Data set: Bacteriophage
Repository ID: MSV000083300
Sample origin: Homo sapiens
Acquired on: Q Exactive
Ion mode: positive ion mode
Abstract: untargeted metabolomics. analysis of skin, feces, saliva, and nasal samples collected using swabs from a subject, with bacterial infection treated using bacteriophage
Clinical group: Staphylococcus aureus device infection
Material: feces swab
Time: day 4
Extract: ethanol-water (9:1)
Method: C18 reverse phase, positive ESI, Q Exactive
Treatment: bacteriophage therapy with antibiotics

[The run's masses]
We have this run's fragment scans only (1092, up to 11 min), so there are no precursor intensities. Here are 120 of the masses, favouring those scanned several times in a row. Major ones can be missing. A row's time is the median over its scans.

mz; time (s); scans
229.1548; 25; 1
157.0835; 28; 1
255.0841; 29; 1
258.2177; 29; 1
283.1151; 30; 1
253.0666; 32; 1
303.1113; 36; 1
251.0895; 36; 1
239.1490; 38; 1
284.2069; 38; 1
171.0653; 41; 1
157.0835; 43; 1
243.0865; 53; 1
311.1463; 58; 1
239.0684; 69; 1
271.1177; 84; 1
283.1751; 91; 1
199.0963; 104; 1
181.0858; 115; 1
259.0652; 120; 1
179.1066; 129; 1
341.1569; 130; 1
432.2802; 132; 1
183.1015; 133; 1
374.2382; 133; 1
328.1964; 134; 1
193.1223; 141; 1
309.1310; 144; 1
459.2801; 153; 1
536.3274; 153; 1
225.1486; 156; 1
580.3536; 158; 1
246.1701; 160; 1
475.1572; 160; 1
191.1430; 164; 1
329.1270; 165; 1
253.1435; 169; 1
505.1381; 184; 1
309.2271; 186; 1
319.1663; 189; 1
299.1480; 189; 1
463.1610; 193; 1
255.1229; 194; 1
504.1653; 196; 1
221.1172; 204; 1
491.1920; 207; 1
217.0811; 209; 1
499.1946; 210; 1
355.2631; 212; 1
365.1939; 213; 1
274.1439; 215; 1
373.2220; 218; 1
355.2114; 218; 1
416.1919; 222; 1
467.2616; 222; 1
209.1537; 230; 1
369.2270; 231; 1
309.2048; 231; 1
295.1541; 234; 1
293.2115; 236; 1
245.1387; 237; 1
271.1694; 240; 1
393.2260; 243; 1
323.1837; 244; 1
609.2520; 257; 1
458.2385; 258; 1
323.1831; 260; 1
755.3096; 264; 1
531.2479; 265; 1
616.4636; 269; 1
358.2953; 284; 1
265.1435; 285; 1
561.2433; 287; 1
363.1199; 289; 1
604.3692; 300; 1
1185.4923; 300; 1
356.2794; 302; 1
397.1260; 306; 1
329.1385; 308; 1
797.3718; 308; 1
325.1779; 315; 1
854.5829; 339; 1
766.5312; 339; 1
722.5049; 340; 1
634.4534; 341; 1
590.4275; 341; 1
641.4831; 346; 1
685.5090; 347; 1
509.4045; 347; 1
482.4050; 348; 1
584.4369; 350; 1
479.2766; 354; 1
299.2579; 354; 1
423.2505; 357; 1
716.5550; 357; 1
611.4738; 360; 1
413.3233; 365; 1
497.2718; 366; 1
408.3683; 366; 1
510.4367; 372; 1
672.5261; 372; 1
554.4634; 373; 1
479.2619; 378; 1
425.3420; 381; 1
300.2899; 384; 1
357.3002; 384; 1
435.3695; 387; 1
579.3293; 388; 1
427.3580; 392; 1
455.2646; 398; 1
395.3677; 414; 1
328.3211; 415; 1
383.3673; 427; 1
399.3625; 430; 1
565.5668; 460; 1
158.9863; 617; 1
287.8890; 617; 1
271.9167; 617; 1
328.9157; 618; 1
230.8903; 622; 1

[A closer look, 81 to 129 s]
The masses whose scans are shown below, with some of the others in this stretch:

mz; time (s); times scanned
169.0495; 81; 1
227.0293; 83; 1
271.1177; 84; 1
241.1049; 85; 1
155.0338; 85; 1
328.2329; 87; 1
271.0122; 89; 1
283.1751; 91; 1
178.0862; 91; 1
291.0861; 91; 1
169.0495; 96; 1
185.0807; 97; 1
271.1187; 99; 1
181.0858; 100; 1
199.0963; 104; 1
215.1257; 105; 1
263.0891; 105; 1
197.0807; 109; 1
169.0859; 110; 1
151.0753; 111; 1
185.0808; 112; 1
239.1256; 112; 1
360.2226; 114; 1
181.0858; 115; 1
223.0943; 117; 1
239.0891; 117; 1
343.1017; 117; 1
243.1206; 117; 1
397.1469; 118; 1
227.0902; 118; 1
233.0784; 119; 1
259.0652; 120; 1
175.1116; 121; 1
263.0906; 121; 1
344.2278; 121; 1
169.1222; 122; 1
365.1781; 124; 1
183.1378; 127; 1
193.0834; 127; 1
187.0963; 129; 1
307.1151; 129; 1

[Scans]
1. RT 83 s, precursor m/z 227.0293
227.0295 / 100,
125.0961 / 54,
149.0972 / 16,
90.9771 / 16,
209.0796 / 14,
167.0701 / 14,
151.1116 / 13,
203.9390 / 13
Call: Not annotated.

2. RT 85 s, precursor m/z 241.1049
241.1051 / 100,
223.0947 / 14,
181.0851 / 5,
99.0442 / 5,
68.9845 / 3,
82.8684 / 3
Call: Tentative composition C10H18NaO5+. Confidence 0.84.
Peak formulas, by exact mass: m/z 99.0442 C5H7O2+; m/z 223.0947 C10H16NaO4+ (H2O lost); m/z 241.1051 precursor

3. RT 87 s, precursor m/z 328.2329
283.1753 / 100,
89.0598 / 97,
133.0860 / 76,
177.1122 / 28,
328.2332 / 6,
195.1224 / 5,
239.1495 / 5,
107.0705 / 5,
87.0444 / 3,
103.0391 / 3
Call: Tentatively CCOCCOCCOCCOCCOCCOCCO (C14H30O7, [M+NH4]+). Confidence 0.63.
Peak formulas, by exact mass: m/z 89.0598 C4H9O2+; m/z 107.0705 C4H11O3+; m/z 133.0860 C6H13O3+; m/z 177.1122 C8H17O4+; m/z 195.1224 C8H19O5+; m/z 239.1495 C10H23O6+ (C4H11NO lost); m/z 283.1753 C12H27O7+ (C2H7N lost); m/z 328.2332 precursor
Structure candidates for C14H30O7 [M+NH4]+, most likely first: 63% CCOCCOCCOCCOCCOCCOCCO; 37% something else

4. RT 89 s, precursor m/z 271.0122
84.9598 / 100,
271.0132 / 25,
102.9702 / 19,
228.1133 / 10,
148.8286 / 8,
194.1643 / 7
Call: Reads as inorganic or metal-containing ion. This scan alone may not settle the call. Confidence 0.78.

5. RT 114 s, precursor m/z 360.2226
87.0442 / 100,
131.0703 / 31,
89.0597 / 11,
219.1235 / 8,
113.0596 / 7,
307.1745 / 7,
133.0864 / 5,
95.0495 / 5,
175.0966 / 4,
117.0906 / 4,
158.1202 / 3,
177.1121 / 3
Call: Tentative composition C14H34NO9+. This ion alone may not settle the call. Confidence 0.70.
Peak formulas, by exact mass: m/z 87.0442 C4H7O2+; m/z 89.0597 C4H9O2+; m/z 95.0495 C6H7O+; m/z 113.0596 C6H9O2+; m/z 117.0906 C6H13O2+; m/z 131.0703 C6H11O3+; m/z 133.0864 C6H13O3+; m/z 175.0966 C8H15O4+; m/z 307.1745 C14H27O7+ (2 H2O + NH3 lost)

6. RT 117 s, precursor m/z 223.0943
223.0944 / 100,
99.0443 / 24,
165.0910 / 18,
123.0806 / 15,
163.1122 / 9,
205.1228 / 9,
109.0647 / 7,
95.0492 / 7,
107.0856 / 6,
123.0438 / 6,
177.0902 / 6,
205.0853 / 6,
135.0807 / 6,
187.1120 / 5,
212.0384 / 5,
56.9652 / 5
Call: Likely formula C10H16O4 ([M+Na]+, ion C10H16NaO4+). Confidence 0.74.
Peak formulas, by exact mass: m/z 95.0492 C6H7O+; m/z 99.0443 C5H7O2+; m/z 107.0856 C8H11+; m/z 109.0647 C7H9O+; m/z 123.0438 C7H7O2+; m/z 123.0806 C8H11O+; m/z 135.0807 C9H11O+; m/z 165.0910 C10H13O2+; m/z 223.0944 precursor

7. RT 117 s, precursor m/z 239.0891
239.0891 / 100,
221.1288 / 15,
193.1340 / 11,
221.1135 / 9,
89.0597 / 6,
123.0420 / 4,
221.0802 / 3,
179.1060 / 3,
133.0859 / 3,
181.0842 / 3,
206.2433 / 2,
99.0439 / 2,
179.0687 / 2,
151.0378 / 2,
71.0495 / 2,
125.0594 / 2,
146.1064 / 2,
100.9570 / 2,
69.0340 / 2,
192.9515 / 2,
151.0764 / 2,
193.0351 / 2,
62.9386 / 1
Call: Ion formula C10H16NaO5+; adduct and structure open. This scan alone may not settle the call.

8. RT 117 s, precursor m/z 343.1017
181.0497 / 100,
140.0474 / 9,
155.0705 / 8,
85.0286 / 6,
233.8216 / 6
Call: [M+H-H2O]+ of C15H20O10; a weak lead is COc1cc(C(=O)OCC2OC(O)C(O)C(O)C2O)cc(OC)c1O or something close to it. This scan alone may not settle the call. Confidence 0.56.
Peak formulas, by exact mass: m/z 85.0286 C4H5O2+; m/z 155.0705 C8H11O3+; m/z 181.0497 C9H9O4+

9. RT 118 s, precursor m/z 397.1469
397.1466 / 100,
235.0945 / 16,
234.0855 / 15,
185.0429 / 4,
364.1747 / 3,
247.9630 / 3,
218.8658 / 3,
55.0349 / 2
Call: [M+Na]+ of C17H26O9; a weak lead is Dihydrosyringin, COc1cc(CCCO)cc(OC)c1OC1OC(CO)C(O)C(O)C1O or something close to it. Confidence 0.51. Likely class: Organooxygen compounds.
Peak formulas, by exact mass: m/z 185.0429 C6H10NaO5+; m/z 234.0855 C11H15NaO4+•; m/z 235.0945 C11H16NaO4+; m/z 397.1466 precursor

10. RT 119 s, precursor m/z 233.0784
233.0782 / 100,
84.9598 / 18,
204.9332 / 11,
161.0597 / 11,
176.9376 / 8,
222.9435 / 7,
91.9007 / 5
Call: Reads as inorganic or metal-containing ion. This scan alone may not settle the call. Confidence 0.78.

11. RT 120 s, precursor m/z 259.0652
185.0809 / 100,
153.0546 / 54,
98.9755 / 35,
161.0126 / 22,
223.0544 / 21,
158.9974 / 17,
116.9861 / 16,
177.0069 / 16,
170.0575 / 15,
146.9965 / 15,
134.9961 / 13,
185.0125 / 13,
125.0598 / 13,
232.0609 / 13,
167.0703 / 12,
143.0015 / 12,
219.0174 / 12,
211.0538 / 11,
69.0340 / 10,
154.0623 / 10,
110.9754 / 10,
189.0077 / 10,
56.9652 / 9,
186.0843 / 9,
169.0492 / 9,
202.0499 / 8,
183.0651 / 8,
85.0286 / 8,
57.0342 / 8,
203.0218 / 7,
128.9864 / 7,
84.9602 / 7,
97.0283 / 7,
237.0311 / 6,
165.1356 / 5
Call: Small ions: 153.0546 C8H9O3+, 125.0598 C7H9O2+, 97.0283 C5H5O2+, 85.0286 C4H5O2+, 69.0340 C4H5O+.

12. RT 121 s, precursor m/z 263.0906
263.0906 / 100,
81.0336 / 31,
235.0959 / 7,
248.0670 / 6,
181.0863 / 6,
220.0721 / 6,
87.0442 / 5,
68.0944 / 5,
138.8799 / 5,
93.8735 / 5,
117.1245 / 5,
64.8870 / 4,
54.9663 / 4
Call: Tentative composition C14H15O5+. This scan alone may not settle the call. Confidence 0.72.
Peak formulas, by exact mass: m/z 81.0336 C5H5O+; m/z 87.0442 C4H7O2+; m/z 181.0863 C10H13O3+ (C4H2O2 lost); m/z 235.0959 C13H15O4+ (CO lost); m/z 263.0906 precursor

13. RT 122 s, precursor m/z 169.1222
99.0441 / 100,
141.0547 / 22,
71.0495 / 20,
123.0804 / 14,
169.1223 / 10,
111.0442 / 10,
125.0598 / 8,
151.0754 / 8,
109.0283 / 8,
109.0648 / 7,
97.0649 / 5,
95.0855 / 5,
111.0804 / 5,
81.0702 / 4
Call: Likely formula C10H16O2 ([M+H]+, ion C10H17O2+). Confidence 0.86.
Peak formulas, by exact mass: m/z 71.0495 C4H7O+ (C6H10O lost); m/z 95.0855 C7H11+ (C3H6O2 lost); m/z 97.0649 C6H9O+ (C4H8O lost); m/z 99.0441 C5H7O2+ (C5H10 lost); m/z 109.0648 C7H9O+ (C3H8O lost); m/z 111.0442 C6H7O2+ (C4H10 lost); m/z 111.0804 C7H11O+ (C3H6O lost); m/z 123.0804 C8H11O+ (C2H6O lost); m/z 125.0598 C7H9O2+ (C3H8 lost); m/z 169.1223 precursor

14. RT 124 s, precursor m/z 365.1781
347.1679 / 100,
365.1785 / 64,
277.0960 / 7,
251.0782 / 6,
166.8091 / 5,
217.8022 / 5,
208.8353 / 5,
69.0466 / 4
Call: Candidate ion formulas, none certain: C20H29O4S+ 0.17. Losses from the precursor: H2O to 347.1679.

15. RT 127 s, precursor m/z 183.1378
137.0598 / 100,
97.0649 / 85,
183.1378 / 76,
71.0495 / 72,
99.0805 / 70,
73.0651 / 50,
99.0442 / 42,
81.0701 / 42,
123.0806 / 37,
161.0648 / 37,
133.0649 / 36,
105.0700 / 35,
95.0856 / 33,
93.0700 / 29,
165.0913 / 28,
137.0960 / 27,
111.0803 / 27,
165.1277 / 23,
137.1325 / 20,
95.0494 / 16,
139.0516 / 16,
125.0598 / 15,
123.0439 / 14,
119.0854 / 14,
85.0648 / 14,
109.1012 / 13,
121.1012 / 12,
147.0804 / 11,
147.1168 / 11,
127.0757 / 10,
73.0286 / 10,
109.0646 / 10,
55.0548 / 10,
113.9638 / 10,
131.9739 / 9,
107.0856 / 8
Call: Likely formula C11H18O2 ([M+H]+, ion C11H19O2+). Confidence 0.81.
Peak formulas, by exact mass: m/z 55.0548 C4H7+; m/z 71.0495 C4H7O+; m/z 73.0286 C3H5O2+; m/z 73.0651 C4H9O+; m/z 81.0701 C6H9+; m/z 85.0648 C5H9O+ (C6H10O lost); m/z 93.0700 C7H9+ (C4H10O2 lost); m/z 95.0494 C6H7O+ (C5H12O lost); m/z 95.0856 C7H11+ (C4H8O2 lost); m/z 97.0649 C6H9O+ (C5H10O lost); m/z 99.0442 C5H7O2+ (C6H12 lost); m/z 99.0805 C6H11O+ (C5H8O lost); m/z 105.0700 C8H9+; m/z 107.0856 C8H11+ (C3H8O2 lost); m/z 109.0646 C7H9O+ (C4H10O lost); m/z 109.1012 C8H13+ (C3H6O2 lost); m/z 111.0803 C7H11O+ (C4H8O lost); m/z 119.0854 C9H11+; m/z 121.1012 C9H13+ (C2H6O2 lost); m/z 123.0806 C8H11O+ (C3H8O lost); m/z 125.0598 C7H9O2+ (C4H10 lost); m/z 127.0757 C7H11O2+ (C4H8 lost); m/z 137.0960 C9H13O+ (C2H6O lost); m/z 137.1325 C10H17+ (CH2O2 lost); m/z 147.1168 C11H15+ (2 H2O lost); m/z 165.1277 C11H17O+ (H2O lost); m/z 183.1378 precursor

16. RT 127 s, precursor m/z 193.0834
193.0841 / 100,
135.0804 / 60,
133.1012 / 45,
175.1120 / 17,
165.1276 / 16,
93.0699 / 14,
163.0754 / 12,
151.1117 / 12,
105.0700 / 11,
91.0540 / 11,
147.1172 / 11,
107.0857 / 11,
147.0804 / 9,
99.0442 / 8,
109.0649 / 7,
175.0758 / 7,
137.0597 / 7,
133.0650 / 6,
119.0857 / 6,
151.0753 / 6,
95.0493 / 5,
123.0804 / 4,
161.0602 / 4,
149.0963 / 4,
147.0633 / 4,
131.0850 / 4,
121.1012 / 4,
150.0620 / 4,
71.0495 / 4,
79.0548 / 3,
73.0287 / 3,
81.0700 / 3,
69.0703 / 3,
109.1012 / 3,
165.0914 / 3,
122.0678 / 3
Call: Likely formula C9H14O3 ([M+Na]+, ion C9H14NaO3+). Confidence 0.71.
Peak formulas, by exact mass: m/z 69.0703 C5H9+; m/z 71.0495 C4H7O+; m/z 73.0287 C3H5O2+; m/z 79.0548 C6H7+; m/z 81.0700 C6H9+; m/z 91.0540 C7H7+; m/z 93.0699 C7H9+; m/z 95.0493 C6H7O+ (C3H7NaO2 lost); m/z 99.0442 C5H7O2+ (C4H7NaO lost); m/z 105.0700 C8H9+; m/z 107.0857 C8H11+ (CH3NaO3 lost); m/z 109.0649 C7H9O+ (C2H5NaO2 lost); m/z 109.1012 C8H13+ (CHNaO3 lost); m/z 119.0857 C9H11+; m/z 123.0804 C8H11O+ (CH3NaO2 lost); m/z 133.0650 C9H9O+; m/z 135.0804 C9H11O+; m/z 137.0597 C8H9O2+; m/z 151.0753 C9H11O2+; m/z 193.0841 precursor

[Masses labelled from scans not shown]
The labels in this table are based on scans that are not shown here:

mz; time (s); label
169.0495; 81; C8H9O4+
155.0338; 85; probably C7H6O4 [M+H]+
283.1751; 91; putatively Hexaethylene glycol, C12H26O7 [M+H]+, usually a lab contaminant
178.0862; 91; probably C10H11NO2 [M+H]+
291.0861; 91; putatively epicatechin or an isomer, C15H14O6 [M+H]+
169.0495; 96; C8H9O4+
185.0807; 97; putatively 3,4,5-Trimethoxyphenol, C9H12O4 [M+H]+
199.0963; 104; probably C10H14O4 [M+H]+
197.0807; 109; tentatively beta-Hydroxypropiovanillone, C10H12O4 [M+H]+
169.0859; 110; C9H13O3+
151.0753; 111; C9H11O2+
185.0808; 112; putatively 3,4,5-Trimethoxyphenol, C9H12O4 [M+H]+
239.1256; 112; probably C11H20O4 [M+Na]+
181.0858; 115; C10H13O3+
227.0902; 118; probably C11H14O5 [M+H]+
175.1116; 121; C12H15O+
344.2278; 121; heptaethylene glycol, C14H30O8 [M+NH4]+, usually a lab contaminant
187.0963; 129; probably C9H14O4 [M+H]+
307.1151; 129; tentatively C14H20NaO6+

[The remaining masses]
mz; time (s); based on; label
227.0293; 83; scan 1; unlabelled
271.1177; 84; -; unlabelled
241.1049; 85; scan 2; tentatively C10H18NaO5+
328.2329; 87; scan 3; tentatively CCOCCOCCOCCOCCOCCOCCO, C14H30O7 [M+NH4]+, usually a lab contaminant
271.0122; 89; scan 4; probably an inorganic or metal-containing ion
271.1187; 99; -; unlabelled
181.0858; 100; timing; probably [M+H-H2O]+ of the molecule that gives 199.0963 (C10H14O4)
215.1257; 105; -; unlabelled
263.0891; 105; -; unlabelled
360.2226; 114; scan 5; tentatively C14H34NO9+, in a PEG-type series, so probably a contaminant
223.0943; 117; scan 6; probably C10H16O4 [M+Na]+
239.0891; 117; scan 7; probably C10H16NaO5+
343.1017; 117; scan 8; tentatively COc1cc(C(=O)OCC2OC(O)C(O)C(O)C2O)cc(OC)c1O or an isomer, C15H20O10 [M+H-H2O]+
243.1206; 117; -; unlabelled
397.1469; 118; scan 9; tentatively Dihydrosyringin or an isomer, C17H26O9 [M+Na]+
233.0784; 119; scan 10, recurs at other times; probably an inorganic or metal-containing ion (perhaps background, or a peak's tail)
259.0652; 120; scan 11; unlabelled
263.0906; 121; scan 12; tentatively C14H15O5+
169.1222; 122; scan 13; probably C10H16O2 [M+H]+
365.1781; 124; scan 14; unlabelled
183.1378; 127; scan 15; probably C11H18O2 [M+H]+
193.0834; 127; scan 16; probably C9H14O3 [M+Na]+

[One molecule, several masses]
- At 104 s, 2 masses probably come from one molecule, C10H14O4: 199.0963 [M+H]+ and 181.0858 [M+H-H2O]+.